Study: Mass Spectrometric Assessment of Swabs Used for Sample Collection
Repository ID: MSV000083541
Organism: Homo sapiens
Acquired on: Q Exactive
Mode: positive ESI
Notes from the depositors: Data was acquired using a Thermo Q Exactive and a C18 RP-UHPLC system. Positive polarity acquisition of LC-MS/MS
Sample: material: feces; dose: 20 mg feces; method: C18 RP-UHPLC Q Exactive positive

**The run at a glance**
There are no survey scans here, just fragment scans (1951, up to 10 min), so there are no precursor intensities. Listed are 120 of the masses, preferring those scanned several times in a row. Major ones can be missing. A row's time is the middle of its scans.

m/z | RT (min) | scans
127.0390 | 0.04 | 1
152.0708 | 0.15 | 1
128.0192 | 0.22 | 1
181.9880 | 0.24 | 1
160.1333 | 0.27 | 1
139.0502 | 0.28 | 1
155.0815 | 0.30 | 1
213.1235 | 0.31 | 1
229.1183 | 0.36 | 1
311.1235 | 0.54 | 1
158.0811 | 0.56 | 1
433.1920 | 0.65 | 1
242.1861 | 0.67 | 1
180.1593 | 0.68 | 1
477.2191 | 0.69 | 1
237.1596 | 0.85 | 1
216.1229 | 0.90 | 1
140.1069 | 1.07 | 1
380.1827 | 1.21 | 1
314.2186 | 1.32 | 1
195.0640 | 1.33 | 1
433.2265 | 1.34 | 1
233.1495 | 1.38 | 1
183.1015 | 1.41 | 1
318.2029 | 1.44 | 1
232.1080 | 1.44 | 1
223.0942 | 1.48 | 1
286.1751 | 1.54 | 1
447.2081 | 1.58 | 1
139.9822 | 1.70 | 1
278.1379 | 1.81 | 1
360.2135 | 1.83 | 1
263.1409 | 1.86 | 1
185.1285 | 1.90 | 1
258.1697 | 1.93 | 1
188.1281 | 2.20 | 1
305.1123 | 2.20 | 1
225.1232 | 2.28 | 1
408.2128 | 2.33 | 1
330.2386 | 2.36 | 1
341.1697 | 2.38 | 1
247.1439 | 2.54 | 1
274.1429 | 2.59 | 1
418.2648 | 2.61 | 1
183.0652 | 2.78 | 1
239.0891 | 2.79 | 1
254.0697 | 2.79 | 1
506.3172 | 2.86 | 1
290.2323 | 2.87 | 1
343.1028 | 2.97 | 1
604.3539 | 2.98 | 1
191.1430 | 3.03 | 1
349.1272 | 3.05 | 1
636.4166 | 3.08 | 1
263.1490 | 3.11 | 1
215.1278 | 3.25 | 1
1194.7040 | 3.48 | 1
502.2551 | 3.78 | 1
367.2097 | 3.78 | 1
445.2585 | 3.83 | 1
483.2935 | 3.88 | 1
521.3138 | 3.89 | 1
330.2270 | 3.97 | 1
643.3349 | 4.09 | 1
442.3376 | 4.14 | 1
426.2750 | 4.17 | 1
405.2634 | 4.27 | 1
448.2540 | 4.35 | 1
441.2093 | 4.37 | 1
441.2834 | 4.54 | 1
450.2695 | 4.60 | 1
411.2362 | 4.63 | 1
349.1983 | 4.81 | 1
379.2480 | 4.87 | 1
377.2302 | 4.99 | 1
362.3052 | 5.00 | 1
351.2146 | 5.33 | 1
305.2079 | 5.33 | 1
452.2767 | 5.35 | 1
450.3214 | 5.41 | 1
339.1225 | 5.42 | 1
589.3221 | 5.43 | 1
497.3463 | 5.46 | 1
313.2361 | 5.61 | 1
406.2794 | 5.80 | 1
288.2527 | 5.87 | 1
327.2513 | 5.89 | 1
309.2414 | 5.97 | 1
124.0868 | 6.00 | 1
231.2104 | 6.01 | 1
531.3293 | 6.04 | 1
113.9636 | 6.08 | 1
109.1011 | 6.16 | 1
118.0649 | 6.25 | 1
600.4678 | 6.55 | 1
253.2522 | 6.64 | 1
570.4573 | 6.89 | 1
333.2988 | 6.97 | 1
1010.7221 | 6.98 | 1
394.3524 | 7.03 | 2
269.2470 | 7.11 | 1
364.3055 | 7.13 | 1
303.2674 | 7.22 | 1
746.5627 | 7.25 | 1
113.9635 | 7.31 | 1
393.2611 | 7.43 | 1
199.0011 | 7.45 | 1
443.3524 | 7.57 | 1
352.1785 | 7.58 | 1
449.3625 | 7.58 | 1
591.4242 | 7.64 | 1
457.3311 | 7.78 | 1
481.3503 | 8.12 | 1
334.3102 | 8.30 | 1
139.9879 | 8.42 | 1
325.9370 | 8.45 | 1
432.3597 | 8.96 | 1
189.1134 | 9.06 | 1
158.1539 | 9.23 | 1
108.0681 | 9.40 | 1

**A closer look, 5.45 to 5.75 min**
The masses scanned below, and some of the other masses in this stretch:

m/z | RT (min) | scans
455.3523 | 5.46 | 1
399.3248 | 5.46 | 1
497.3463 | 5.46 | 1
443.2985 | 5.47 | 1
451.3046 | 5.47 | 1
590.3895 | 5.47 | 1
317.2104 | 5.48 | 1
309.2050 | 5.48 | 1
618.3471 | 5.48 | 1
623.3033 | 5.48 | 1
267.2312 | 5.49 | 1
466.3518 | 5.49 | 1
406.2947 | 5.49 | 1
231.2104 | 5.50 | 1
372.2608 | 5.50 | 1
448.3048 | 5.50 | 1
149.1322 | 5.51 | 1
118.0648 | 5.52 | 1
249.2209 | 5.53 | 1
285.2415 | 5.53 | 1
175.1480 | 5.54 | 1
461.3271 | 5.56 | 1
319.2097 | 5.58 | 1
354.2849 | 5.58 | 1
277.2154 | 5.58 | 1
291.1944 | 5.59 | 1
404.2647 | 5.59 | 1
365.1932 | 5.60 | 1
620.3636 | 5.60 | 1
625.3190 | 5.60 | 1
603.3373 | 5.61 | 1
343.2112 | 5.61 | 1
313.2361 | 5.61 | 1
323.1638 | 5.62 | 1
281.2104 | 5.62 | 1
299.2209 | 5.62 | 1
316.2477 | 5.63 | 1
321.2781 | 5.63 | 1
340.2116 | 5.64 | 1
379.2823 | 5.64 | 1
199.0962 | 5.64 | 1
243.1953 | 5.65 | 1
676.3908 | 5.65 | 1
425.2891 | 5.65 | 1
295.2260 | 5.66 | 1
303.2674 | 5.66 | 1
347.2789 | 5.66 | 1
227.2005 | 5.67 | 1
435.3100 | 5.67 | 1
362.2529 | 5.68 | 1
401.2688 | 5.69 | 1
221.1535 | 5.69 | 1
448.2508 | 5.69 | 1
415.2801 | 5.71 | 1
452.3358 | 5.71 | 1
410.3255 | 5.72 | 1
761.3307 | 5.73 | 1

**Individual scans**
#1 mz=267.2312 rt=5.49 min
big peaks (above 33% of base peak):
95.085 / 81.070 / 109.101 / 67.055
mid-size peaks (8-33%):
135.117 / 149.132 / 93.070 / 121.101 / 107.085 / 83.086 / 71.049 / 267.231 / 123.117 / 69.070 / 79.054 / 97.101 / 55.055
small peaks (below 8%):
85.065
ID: The ion is C17H31O2+.
Annotated peaks:
m/z 267.231 C17H31O2+ (precursor)
m/z 149.132 C11H17+
m/z 135.117 C10H15+
m/z 123.117 C9H15+
m/z 121.101 C9H13+
m/z 109.101 C8H13+
m/z 107.085 C8H11+
m/z 97.101 C7H13+
m/z 95.085 C7H11+
m/z 93.070 C7H9+
m/z 85.065 C5H9O+
m/z 83.086 C6H11+
m/z 81.070 C6H9+
m/z 79.054 C6H7+
m/z 71.049 C4H7O+
m/z 69.070 C5H9+
m/z 67.055 C5H7+
m/z 55.055 C4H7+

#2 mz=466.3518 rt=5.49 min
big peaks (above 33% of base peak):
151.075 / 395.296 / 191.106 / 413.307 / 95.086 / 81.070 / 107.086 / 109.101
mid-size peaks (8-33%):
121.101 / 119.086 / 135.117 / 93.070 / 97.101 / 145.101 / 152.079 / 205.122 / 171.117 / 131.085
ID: Ion C27H48NO5+, likely [M+NH4]+ of C27H44O5; structure open.
Annotated peaks:
m/z 413.307 C27H41O3+ loss of 2 H2O + NH3
m/z 395.296 C27H39O2+
m/z 205.122 C13H17O2+
m/z 191.106 C12H15O2+
m/z 171.117 C13H15+
m/z 151.075 C9H11O2+
m/z 145.101 C11H13+
m/z 135.117 C10H15+
m/z 131.085 C10H11+
m/z 121.101 C9H13+
m/z 119.086 C9H11+
m/z 109.101 C8H13+
m/z 107.086 C8H11+
m/z 97.101 C7H13+
m/z 95.086 C7H11+
m/z 93.070 C7H9+
m/z 81.070 C6H9+

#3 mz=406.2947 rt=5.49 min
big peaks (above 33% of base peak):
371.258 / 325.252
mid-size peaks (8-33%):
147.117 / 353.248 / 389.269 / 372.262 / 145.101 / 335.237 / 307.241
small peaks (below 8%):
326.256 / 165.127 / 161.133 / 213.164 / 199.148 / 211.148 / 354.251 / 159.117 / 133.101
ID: The ion is C24H40NO4+. Class: Steroids and steroid derivatives.
Annotated peaks:
m/z 389.269 C24H37O4+ loss of NH3
m/z 371.258 C24H35O3+ loss of H2O + NH3
m/z 353.248 C24H33O2+ loss of 2 H2O + NH3
m/z 335.237 C24H31O+
m/z 325.252 C23H33O+
m/z 307.241 C23H31+
m/z 213.164 C16H21+
m/z 199.148 C15H19+
m/z 165.127 C11H17O+
m/z 161.133 C12H17+
m/z 147.117 C11H15+
m/z 145.101 C11H13+

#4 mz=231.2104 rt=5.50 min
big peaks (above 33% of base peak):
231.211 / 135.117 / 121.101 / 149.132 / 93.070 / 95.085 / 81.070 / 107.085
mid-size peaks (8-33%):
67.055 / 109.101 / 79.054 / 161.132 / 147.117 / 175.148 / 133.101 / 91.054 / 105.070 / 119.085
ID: The ion is C17H27+.
Annotated peaks:
m/z 231.211 C17H27+ (precursor)
m/z 175.148 C13H19+ loss of C4H8
m/z 161.132 C12H17+ loss of C5H10
m/z 149.132 C11H17+ loss of C6H10
m/z 147.117 C11H15+ loss of C6H12
m/z 135.117 C10H15+ loss of C7H12
m/z 133.101 C10H13+ loss of C7H14
m/z 121.101 C9H13+
m/z 119.085 C9H11+
m/z 109.101 C8H13+
m/z 107.085 C8H11+
m/z 105.070 C8H9+
m/z 95.085 C7H11+
m/z 93.070 C7H9+
m/z 91.054 C7H7+
m/z 81.070 C6H9+
m/z 79.054 C6H7+
m/z 67.055 C5H7+
Chance of each structure for C17H28O [M+H-H2O]+:
OC1(C2CCC3CCCCC3C2)C2CCCCC21 5%
8-(cyclohepten-1-yl)spiro[4.5]decan-8-ol, OC1(C2=CCCCCC2)CCC2(CCCC2)CC1 5%
di(cycloocten-1-yl)methanol, OC(C1=CCCCCCC1)C1=CCCCCCC1 4%
none of these 86%

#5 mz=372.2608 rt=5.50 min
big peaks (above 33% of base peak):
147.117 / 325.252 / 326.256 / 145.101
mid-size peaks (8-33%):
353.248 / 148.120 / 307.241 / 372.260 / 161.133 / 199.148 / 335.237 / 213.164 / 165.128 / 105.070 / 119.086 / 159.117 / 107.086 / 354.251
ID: The ion is C24H35O3+. Class: Steroids and steroid derivatives. What was isolated is the M+1 isotope of that ion.

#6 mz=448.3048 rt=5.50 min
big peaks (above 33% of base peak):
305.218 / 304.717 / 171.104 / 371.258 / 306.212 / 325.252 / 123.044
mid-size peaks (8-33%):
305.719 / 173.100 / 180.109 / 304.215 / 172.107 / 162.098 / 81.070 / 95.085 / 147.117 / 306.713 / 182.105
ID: The ion is C26H42NO5+.
Annotated peaks:
m/z 371.258 C24H35O3+ loss of C2H7NO2
m/z 325.252 C23H33O+
m/z 171.104 C12H13N+•
m/z 147.117 C11H15+
m/z 123.044 C7H7O2+
m/z 95.085 C7H11+
m/z 81.070 C6H9+

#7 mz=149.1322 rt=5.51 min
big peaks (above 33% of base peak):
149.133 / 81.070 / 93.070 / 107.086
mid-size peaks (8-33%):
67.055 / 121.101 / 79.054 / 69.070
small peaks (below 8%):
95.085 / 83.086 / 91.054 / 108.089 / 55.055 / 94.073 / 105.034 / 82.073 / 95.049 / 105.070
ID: The ion is C11H17+.
Annotated peaks:
m/z 149.133 C11H17+ (precursor)
m/z 121.101 C9H13+ loss of C2H4
m/z 107.086 C8H11+ loss of C3H6
m/z 95.085 C7H11+ loss of C4H6
m/z 93.070 C7H9+ loss of C4H8
m/z 91.054 C7H7+ loss of C4H10
m/z 83.086 C6H11+ loss of C5H6
m/z 81.070 C6H9+ loss of C5H8
m/z 79.054 C6H7+ loss of C5H10
m/z 69.070 C5H9+ loss of C6H8
m/z 67.055 C5H7+ loss of C6H10
m/z 55.055 C4H7+ loss of C7H10

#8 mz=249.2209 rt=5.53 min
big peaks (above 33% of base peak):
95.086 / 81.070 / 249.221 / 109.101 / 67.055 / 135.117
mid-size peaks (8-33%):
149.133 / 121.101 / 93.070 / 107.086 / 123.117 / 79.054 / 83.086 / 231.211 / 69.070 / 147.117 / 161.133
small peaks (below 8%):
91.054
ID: The ion is C17H29O+.
Annotated peaks:
m/z 249.221 C17H29O+ (precursor)
m/z 231.211 C17H27+ loss of H2O
m/z 161.133 C12H17+ loss of C5H12O
m/z 149.133 C11H17+
m/z 147.117 C11H15+
m/z 135.117 C10H15+
m/z 123.117 C9H15+
m/z 121.101 C9H13+
m/z 109.101 C8H13+
m/z 107.086 C8H11+
m/z 95.086 C7H11+
m/z 93.070 C7H9+
m/z 91.054 C7H7+
m/z 83.086 C6H11+
m/z 81.070 C6H9+
m/z 79.054 C6H7+
m/z 69.070 C5H9+
m/z 67.055 C5H7+

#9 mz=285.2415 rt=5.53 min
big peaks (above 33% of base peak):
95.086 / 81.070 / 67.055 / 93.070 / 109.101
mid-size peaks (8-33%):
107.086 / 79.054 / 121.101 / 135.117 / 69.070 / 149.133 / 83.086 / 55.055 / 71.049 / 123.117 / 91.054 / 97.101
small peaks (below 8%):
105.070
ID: The ion is C17H33O3+.
Annotated peaks:
m/z 149.133 C11H17+
m/z 135.117 C10H15+
m/z 123.117 C9H15+
m/z 121.101 C9H13+
m/z 109.101 C8H13+
m/z 107.086 C8H11+
m/z 105.070 C8H9+
m/z 97.101 C7H13+
m/z 95.086 C7H11+
m/z 93.070 C7H9+
m/z 91.054 C7H7+
m/z 83.086 C6H11+
m/z 81.070 C6H9+
m/z 79.054 C6H7+
m/z 71.049 C4H7O+
m/z 69.070 C5H9+
m/z 67.055 C5H7+
m/z 55.055 C4H7+

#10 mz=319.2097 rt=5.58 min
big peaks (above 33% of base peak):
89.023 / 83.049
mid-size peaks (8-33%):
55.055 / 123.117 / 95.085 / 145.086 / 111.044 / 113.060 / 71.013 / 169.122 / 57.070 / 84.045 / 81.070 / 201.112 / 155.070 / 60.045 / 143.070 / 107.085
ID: Low-mass fragments fit 123.117 C9H15+, 111.044 C6H7O2+, 107.085 C8H11+, 95.085 C7H11+, 89.023 C3H5O3+, 84.045 C4H6NO+, 81.070 C6H9+, 71.013 C3H3O2+, 60.045 C2H6NO+, 57.070 C4H9+, 55.055 C4H7+.

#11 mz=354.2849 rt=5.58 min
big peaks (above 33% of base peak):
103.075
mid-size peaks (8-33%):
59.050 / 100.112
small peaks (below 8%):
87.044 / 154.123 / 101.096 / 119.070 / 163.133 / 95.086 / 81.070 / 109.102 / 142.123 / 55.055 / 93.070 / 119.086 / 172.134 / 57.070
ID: Ion C17H40NO6+, likely [M+NH4]+ of C17H36O6; structure open.
Annotated peaks:
m/z 154.123 C9H16NO+
m/z 103.075 C5H11O2+
m/z 87.044 C4H7O2+
m/z 59.050 C3H7O+
Chance of each structure for C17H36O6 [M+NH4]+:
CCCCOCCOCCOCOCCOCCOCCCC 30%
none of these 70%

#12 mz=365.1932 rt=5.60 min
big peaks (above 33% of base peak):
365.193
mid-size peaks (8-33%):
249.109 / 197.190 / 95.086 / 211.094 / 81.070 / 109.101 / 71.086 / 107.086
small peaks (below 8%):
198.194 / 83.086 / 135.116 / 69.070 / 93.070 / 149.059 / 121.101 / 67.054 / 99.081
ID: Ion C18H30NaO6+, likely [M+Na]+ of C18H30O6; structure open.
Annotated peaks:
m/z 365.193 C18H30NaO6+ (precursor)
m/z 249.109 C12H18NaO4+
m/z 211.094 C9H16NaO4+
m/z 197.190 C13H25O+
m/z 149.059 C9H9O2+
m/z 135.116 C10H15+
m/z 121.101 C9H13+
m/z 109.101 C8H13+
m/z 107.086 C8H11+
m/z 99.081 C6H11O+
m/z 95.086 C7H11+
m/z 93.070 C7H9+
m/z 83.086 C6H11+
m/z 81.070 C6H9+
m/z 71.086 C5H11+
m/z 69.070 C5H9+
m/z 67.054 C5H7+

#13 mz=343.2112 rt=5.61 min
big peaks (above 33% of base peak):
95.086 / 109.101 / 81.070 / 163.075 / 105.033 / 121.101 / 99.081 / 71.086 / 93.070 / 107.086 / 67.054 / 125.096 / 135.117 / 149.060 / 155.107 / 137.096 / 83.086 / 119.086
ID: Comes out with scan 12, and together they fit one molecule, C18H30O6, as [M+Na]+ there and [M+H]+ here. The ion is then C18H31O6+.
Annotated peaks:
m/z 163.075 C10H11O2+
m/z 155.107 C9H15O2+
m/z 149.060 C9H9O2+
m/z 137.096 C9H13O+
m/z 135.117 C10H15+
m/z 125.096 C8H13O+
m/z 121.101 C9H13+
m/z 119.086 C9H11+
m/z 109.101 C8H13+
m/z 107.086 C8H11+
m/z 105.033 C7H5O+
m/z 99.081 C6H11O+
m/z 95.086 C7H11+
m/z 93.070 C7H9+
m/z 83.086 C6H11+
m/z 81.070 C6H9+
m/z 71.086 C5H11+
m/z 67.054 C5H7+

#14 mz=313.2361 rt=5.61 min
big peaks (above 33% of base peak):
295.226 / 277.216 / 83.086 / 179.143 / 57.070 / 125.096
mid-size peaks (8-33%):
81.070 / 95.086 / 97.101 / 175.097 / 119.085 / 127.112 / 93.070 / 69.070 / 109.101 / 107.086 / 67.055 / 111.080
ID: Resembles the [M+H-H2O]+ spectrum of FA 18:2;O3 (m/z 311.2217); the precursor differs by +H2. 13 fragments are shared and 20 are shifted. Ion formula C18H33O4+. The scaffold is a hypothesis.
Annotated peaks:
m/z 295.226 C18H31O3+ loss of H2O
m/z 277.216 C18H29O2+ loss of 2 H2O
m/z 179.143 C12H19O+
m/z 127.112 C8H15O+
m/z 125.096 C8H13O+
m/z 119.085 C9H11+
m/z 111.080 C7H11O+
m/z 109.101 C8H13+
m/z 107.086 C8H11+
m/z 97.101 C7H13+
m/z 95.086 C7H11+
m/z 93.070 C7H9+
m/z 83.086 C6H11+
m/z 81.070 C6H9+
m/z 69.070 C5H9+
m/z 67.055 C5H7+
m/z 57.070 C4H9+

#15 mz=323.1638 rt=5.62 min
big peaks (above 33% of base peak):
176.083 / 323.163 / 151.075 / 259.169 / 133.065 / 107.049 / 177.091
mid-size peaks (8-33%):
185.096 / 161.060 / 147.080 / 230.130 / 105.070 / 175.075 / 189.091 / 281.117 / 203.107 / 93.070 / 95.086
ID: Precursor ion composition C21H23O3+; no structure assigned.
Annotated peaks:
m/z 323.163 C21H23O3+ (precursor)
m/z 281.117 C18H17O3+ loss of C3H6
m/z 230.130 C15H18O2+•
m/z 203.107 C13H15O2+
m/z 189.091 C12H13O2+
m/z 185.096 C13H13O+
m/z 177.091 C11H13O2+
m/z 176.083 C11H12O2+•
m/z 175.075 C11H11O2+
m/z 161.060 C10H9O2+
m/z 151.075 C9H11O2+
m/z 147.080 C10H11O+
m/z 133.065 C9H9O+
m/z 107.049 C7H7O+
m/z 105.070 C8H9+
m/z 95.086 C7H11+
m/z 93.070 C7H9+

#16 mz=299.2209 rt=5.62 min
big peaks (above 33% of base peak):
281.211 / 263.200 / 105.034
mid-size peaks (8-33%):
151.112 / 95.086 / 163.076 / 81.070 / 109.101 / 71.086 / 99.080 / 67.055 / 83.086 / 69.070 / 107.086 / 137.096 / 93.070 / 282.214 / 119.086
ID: Ion C17H31O4+, likely [M+H]+ of C17H30O4; structure open.
Annotated peaks:
m/z 281.211 C17H29O3+ loss of H2O
m/z 263.200 C17H27O2+ loss of 2 H2O
m/z 163.076 C10H11O2+
m/z 151.112 C10H15O+
m/z 137.096 C9H13O+
m/z 119.086 C9H11+
m/z 109.101 C8H13+
m/z 107.086 C8H11+
m/z 105.034 C7H5O+
m/z 99.080 C6H11O+
m/z 95.086 C7H11+
m/z 93.070 C7H9+
m/z 83.086 C6H11+
m/z 81.070 C6H9+
m/z 71.086 C5H11+
m/z 69.070 C5H9+
m/z 67.055 C5H7+

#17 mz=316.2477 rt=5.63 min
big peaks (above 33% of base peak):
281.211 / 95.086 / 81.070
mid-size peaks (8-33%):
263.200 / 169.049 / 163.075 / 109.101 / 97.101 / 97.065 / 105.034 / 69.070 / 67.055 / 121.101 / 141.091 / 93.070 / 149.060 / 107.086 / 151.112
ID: Comes out with scan 16, and together they fit one molecule, C17H30O4, as [M+H]+ there and [M+NH4]+ here. So this ion is probably C17H34NO4+.
Annotated peaks:
m/z 281.211 C17H29O3+ loss of H2O + NH3
m/z 263.200 C17H27O2+ loss of 2 H2O + NH3
m/z 163.075 C10H11O2+
m/z 151.112 C10H15O+
m/z 149.060 C9H9O2+
m/z 141.091 C8H13O2+
m/z 121.101 C9H13+
m/z 109.101 C8H13+
m/z 107.086 C8H11+
m/z 105.034 C7H5O+
m/z 97.101 C7H13+
m/z 97.065 C6H9O+
m/z 95.086 C7H11+
m/z 93.070 C7H9+
m/z 81.070 C6H9+
m/z 69.070 C5H9+
m/z 67.055 C5H7+

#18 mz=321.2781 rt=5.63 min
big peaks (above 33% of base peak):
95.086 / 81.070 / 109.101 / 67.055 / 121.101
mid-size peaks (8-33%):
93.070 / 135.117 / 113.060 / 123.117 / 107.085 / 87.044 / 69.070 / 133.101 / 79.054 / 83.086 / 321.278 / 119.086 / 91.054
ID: The ion is C21H37O2+.
Annotated peaks:
m/z 321.278 C21H37O2+ (precursor)
m/z 135.117 C10H15+
m/z 133.101 C10H13+
m/z 123.117 C9H15+
m/z 121.101 C9H13+
m/z 119.086 C9H11+
m/z 113.060 C6H9O2+
m/z 109.101 C8H13+
m/z 107.085 C8H11+
m/z 95.086 C7H11+
m/z 93.070 C7H9+
m/z 91.054 C7H7+
m/z 87.044 C4H7O2+
m/z 83.086 C6H11+
m/z 81.070 C6H9+
m/z 79.054 C6H7+
m/z 69.070 C5H9+
m/z 67.055 C5H7+

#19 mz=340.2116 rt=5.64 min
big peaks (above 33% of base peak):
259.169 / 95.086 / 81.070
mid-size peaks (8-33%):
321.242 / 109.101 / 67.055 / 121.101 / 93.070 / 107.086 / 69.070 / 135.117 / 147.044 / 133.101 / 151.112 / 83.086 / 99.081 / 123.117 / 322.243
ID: Ion C18H30NO5+, likely [M+NH4]+ of C18H26O5; structure open.
Annotated peaks:
m/z 259.169 C17H23O2+
m/z 151.112 C10H15O+
m/z 147.044 C9H7O2+
m/z 135.117 C10H15+
m/z 133.101 C10H13+
m/z 123.117 C9H15+
m/z 121.101 C9H13+
m/z 109.101 C8H13+
m/z 107.086 C8H11+
m/z 99.081 C6H11O+
m/z 95.086 C7H11+
m/z 93.070 C7H9+
m/z 83.086 C6H11+
m/z 81.070 C6H9+
m/z 69.070 C5H9+
m/z 67.055 C5H7+

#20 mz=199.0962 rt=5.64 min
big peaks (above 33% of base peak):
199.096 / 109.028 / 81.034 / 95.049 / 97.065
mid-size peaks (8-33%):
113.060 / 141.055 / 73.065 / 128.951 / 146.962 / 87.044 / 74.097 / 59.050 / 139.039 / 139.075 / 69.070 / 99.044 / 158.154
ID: Tentative composition C10H15O4+.
Annotated peaks:
m/z 199.096 C10H15O4+ (precursor)
m/z 141.055 C7H9O3+ loss of C3H6O
m/z 139.075 C8H11O2+ loss of C2H4O2
m/z 139.039 C7H7O3+ loss of C3H8O
m/z 113.060 C6H9O2+ loss of C4H6O2
m/z 109.028 C6H5O2+ loss of C4H10O2
m/z 99.044 C5H7O2+
m/z 97.065 C6H9O+
m/z 95.049 C6H7O+
m/z 87.044 C4H7O2+
m/z 81.034 C5H5O+
m/z 73.065 C4H9O+
m/z 69.070 C5H9+
m/z 59.050 C3H7O+

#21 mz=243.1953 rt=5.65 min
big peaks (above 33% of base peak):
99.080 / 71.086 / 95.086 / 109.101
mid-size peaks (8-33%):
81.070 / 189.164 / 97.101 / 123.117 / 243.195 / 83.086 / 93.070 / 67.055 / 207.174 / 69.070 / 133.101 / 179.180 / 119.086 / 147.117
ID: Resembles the [M+H]+ spectrum of FA 18:2;O (m/z 297.2424); the precursor differs by -C4H6. (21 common, 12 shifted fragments) Formula C14H26O3, [M+H]+. Treat the relationship as a lead only.
Annotated peaks:
m/z 243.195 C14H27O3+ (precursor)
m/z 207.174 C14H23O+ loss of 2 H2O
m/z 189.164 C14H21+ loss of 3 H2O
m/z 179.180 C13H23+ loss of CH2O2 + H2O
m/z 147.117 C11H15+
m/z 133.101 C10H13+
m/z 123.117 C9H15+
m/z 119.086 C9H11+
m/z 109.101 C8H13+
m/z 99.080 C6H11O+
m/z 97.101 C7H13+
m/z 95.086 C7H11+
m/z 93.070 C7H9+
m/z 83.086 C6H11+
m/z 81.070 C6H9+
m/z 71.086 C5H11+
m/z 69.070 C5H9+
m/z 67.055 C5H7+

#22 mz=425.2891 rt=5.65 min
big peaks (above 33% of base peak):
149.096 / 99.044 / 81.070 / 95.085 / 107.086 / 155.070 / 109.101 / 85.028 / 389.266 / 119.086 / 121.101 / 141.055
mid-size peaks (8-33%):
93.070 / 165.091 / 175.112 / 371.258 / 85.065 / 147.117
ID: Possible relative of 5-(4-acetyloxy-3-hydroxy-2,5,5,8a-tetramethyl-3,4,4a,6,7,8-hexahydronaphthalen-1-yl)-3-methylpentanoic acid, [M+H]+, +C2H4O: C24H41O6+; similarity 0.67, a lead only. Tentative formulas, best first: C24H41O6+, score 0.79. If C24H41O6+: assigned ions: 371.258 C24H35O3+, 175.112 C12H15O+, 165.091 C10H13O2+, 155.070 C8H11O3+, 149.096 C10H13O+, 147.117 C11H15+, 141.055 C7H9O3+, 121.101 C9H13+, 119.086 C9H11+, 109.101 C8H13+, 107.086 C8H11+, 99.044 C5H7O2+, 95.085 C7H11+, 93.070 C7H9+, 85.065 C5H9O+, 85.028 C4H5O2+, 81.070 C6H9+. Precursor loses 3 H2O to 371.258.

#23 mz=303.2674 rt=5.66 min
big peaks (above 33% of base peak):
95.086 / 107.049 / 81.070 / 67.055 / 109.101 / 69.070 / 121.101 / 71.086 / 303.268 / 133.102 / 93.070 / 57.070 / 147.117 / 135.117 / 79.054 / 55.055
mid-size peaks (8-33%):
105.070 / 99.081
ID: The ion is C21H35O+.
Annotated peaks:
m/z 303.268 C21H35O+ (precursor)
m/z 147.117 C11H15+
m/z 135.117 C10H15+
m/z 133.102 C10H13+
m/z 121.101 C9H13+
m/z 109.101 C8H13+
m/z 107.049 C7H7O+
m/z 105.070 C8H9+
m/z 99.081 C6H11O+
m/z 95.086 C7H11+
m/z 93.070 C7H9+
m/z 81.070 C6H9+
m/z 79.054 C6H7+
m/z 71.086 C5H11+
m/z 69.070 C5H9+
m/z 67.055 C5H7+
m/z 57.070 C4H9+
m/z 55.055 C4H7+

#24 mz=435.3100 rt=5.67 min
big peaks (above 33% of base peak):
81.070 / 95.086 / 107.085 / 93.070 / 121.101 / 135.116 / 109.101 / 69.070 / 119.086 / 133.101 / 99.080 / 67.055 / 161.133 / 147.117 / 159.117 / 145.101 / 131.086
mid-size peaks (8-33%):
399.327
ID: The ion is C26H43O5+.
Annotated peaks:
m/z 161.133 C12H17+
m/z 159.117 C12H15+
m/z 147.117 C11H15+
m/z 145.101 C11H13+
m/z 135.116 C10H15+
m/z 133.101 C10H13+
m/z 131.086 C10H11+
m/z 121.101 C9H13+
m/z 119.086 C9H11+
m/z 109.101 C8H13+
m/z 107.085 C8H11+
m/z 99.080 C6H11O+
m/z 95.086 C7H11+
m/z 93.070 C7H9+
m/z 81.070 C6H9+
m/z 69.070 C5H9+
m/z 67.055 C5H7+

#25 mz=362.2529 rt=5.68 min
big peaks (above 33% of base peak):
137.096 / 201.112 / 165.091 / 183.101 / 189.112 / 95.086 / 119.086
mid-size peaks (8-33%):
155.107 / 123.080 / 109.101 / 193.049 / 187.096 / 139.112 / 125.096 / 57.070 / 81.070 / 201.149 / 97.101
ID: Ion C18H36NO6+, likely [M+NH4]+ of C18H32O6; structure open.
Annotated peaks:
m/z 201.149 C11H21O3+
m/z 201.112 C10H17O4+
m/z 189.112 C9H17O4+
m/z 187.096 C9H15O4+
m/z 183.101 C10H15O3+
m/z 165.091 C10H13O2+
m/z 155.107 C9H15O2+
m/z 139.112 C9H15O+
m/z 137.096 C9H13O+
m/z 125.096 C8H13O+
m/z 123.080 C8H11O+
m/z 119.086 C9H11+
m/z 109.101 C8H13+
m/z 97.101 C7H13+
m/z 95.086 C7H11+
m/z 81.070 C6H9+
m/z 57.070 C4H9+

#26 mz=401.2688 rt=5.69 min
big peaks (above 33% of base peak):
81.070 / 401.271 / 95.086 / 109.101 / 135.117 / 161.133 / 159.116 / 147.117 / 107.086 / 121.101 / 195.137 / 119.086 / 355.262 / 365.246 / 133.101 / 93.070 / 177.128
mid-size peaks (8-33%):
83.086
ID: The ion is C25H37O4+.
Annotated peaks:
m/z 401.271 C25H37O4+ (precursor)
m/z 365.246 C25H33O2+ loss of 2 H2O
m/z 355.262 C24H35O2+ loss of CH2O2
m/z 195.137 C12H19O2+
m/z 177.128 C12H17O+
m/z 161.133 C12H17+
m/z 159.116 C12H15+
m/z 147.117 C11H15+
m/z 135.117 C10H15+
m/z 133.101 C10H13+
m/z 121.101 C9H13+
m/z 119.086 C9H11+
m/z 109.101 C8H13+
m/z 107.086 C8H11+
m/z 95.086 C7H11+
m/z 93.070 C7H9+
m/z 83.086 C6H11+
m/z 81.070 C6H9+

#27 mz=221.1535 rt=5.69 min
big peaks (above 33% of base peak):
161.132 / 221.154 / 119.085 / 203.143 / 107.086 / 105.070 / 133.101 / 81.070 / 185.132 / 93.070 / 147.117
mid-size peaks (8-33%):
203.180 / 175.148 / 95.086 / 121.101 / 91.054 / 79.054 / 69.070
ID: The ion is C14H21O2+.
Annotated peaks:
m/z 221.154 C14H21O2+ (precursor)
m/z 203.143 C14H19O+ loss of H2O
m/z 185.132 C14H17+ loss of 2 H2O
m/z 175.148 C13H19+ loss of CH2O2
m/z 161.132 C12H17+ loss of C2H4O2
m/z 147.117 C11H15+ loss of C3H6O2
m/z 133.101 C10H13+ loss of C4H8O2
m/z 121.101 C9H13+
m/z 119.085 C9H11+
m/z 107.086 C8H11+
m/z 105.070 C8H9+
m/z 95.086 C7H11+
m/z 93.070 C7H9+
m/z 91.054 C7H7+
m/z 81.070 C6H9+
m/z 79.054 C6H7+
m/z 69.070 C5H9+

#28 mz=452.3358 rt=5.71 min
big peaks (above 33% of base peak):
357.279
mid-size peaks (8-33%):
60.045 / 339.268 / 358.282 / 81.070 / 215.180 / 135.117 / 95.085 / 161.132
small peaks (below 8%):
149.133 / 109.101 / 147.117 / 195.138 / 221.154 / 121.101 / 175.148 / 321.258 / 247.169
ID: Ion C26H46NO5+, likely [M+NH4]+ of C26H42O5; structure open. Class: Steroids and steroid derivatives.
Annotated peaks:
m/z 357.279 C24H37O2+
m/z 339.268 C24H35O+
m/z 321.258 C24H33+
m/z 247.169 C16H23O2+
m/z 221.154 C14H21O2+
m/z 215.180 C16H23+
m/z 195.138 C12H19O2+
m/z 175.148 C13H19+
m/z 161.132 C12H17+
m/z 149.133 C11H17+
m/z 147.117 C11H15+
m/z 135.117 C10H15+
m/z 121.101 C9H13+
m/z 109.101 C8H13+
m/z 95.085 C7H11+
m/z 81.070 C6H9+
Chance of each structure for C26H42O5 [M+NH4]+:
CC(=O)OC1CC2CC(O)CCC2(C)C2CCC3(C)C(C(C)CCC(=O)O)CCC3C12 11%
CC(=O)OC1CCC2(C)C(CCC3C2CC(O)C2(C)C(C(C)CCC(=O)O)CCC32)C1 10%
CC(=O)OC1CCC2(C)C(C1)CC(O)C1C2CCC2(C)C(C(C)CCC(=O)O)CCC12 9%
CC(=O)OC1CC2C(CCC3CC(O)CCC32C)C2CCC(C(C)CCC(=O)O)C12C 5%
none of these 65%

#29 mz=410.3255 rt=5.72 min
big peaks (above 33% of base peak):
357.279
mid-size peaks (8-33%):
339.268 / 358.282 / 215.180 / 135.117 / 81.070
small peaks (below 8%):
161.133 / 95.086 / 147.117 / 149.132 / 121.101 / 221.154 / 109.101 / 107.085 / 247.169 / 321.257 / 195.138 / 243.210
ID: [M+NH4]+ of ChenoDeoxyCholic acid (C24H40O4); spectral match. CC(CCC(=O)O)C1CCC2C3C(O)CC4CC(O)CCC4(C)C3CCC12C Could also be Deoxycholic acid (CC(CCC(=O)O)C1CCC2C3CCC4CC(O)CCC4(C)C3CC(O)C12C).
Annotated peaks:
m/z 357.279 C24H37O2+ loss of 2 H2O + NH3
m/z 339.268 C24H35O+
m/z 321.257 C24H33+
m/z 221.154 C14H21O2+
m/z 215.180 C16H23+
m/z 195.138 C12H19O2+
m/z 161.133 C12H17+
m/z 149.132 C11H17+
m/z 147.117 C11H15+
m/z 135.117 C10H15+
m/z 121.101 C9H13+
m/z 109.101 C8H13+
m/z 107.085 C8H11+
m/z 95.086 C7H11+
m/z 81.070 C6H9+

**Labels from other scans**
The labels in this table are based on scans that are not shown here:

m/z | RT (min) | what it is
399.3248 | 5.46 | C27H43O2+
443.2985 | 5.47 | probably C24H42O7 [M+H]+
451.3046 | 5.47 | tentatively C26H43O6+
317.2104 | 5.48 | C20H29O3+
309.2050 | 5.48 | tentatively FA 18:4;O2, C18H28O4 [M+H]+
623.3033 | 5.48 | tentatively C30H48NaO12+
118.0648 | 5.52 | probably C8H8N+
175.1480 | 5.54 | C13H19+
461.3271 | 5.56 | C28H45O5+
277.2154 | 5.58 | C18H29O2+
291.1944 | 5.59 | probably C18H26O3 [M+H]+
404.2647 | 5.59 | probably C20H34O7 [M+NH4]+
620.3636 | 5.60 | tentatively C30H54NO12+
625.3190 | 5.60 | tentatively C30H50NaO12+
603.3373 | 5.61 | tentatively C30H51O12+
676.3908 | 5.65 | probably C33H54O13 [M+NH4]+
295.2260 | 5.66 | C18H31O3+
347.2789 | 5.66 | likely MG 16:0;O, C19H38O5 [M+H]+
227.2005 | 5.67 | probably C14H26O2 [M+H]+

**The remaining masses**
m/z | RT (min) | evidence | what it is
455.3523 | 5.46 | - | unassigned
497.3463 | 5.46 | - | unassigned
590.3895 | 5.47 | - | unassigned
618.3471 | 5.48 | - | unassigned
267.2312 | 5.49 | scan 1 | C17H31O2+
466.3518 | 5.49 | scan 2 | probably C27H44O5 [M+NH4]+
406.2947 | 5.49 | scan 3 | C24H40NO4+
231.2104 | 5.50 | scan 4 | C17H27+
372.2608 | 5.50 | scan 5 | perhaps an isotope peak of C24H35O3+
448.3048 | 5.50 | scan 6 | C26H42NO5+
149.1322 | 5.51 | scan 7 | C11H17+
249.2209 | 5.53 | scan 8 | C17H29O+
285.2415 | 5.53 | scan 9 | C17H33O3+
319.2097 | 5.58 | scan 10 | unassigned
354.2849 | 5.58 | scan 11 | probably C17H36O6 [M+NH4]+
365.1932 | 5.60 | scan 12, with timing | probably [M+Na]+ of the molecule that gives 343.2112 (C18H30O6)
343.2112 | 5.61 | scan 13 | probably C18H30O6 [M+H]+
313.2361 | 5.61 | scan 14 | C18H33O4+
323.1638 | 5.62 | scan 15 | C21H23O3+
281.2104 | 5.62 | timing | probably [M+H-H2O]+ of the molecule that gives 299.2209 (C17H30O4)
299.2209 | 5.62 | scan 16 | probably C17H30O4 [M+H]+
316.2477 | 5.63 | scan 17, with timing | probably [M+NH4]+ of the molecule that gives 299.2209 (C17H30O4)
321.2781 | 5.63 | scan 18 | C21H37O2+
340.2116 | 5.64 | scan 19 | probably C18H26O5 [M+NH4]+
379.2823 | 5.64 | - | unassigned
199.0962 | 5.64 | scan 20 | tentatively C10H15O4+
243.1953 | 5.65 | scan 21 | probably C14H26O3 [M+H]+
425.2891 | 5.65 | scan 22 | unassigned
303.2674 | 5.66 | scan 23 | C21H35O+
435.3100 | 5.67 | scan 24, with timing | probably [M+H]+ of the molecule that gives 452.3358 (C26H42O5)
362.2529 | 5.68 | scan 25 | probably C18H32O6 [M+NH4]+
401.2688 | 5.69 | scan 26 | C25H37O4+
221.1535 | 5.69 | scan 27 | C14H21O2+
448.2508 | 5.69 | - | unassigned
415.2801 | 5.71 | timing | probably [M+Na]+ of the molecule that gives 410.3255 (putatively ChenoDeoxyCholic acid or an isomer)
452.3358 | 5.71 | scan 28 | probably C26H42O5 [M+NH4]+
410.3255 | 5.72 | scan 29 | putatively ChenoDeoxyCholic acid or an isomer, C24H40O4 [M+NH4]+
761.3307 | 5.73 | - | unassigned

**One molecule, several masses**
- At 5.61 min, 2 masses probably come from one molecule, C18H30O6: 343.2112 [M+H]+ and 365.1932 [M+Na]+.
- At 5.62 min, 3 masses probably come from one molecule, C17H30O4: 299.2209 [M+H]+, 316.2477 [M+NH4]+ and 281.2104 [M+H-H2O]+.
- At 5.71 min, 2 masses probably come from one molecule, C26H42O5: 452.3358 [M+NH4]+ and 435.3100 [M+H]+.
- At 5.72 min, 2 masses probably come from one molecule, putatively ChenoDeoxyCholic acid or an isomer (C24H40O4): 410.3255 [M+NH4]+ and 415.2801 [M+Na]+.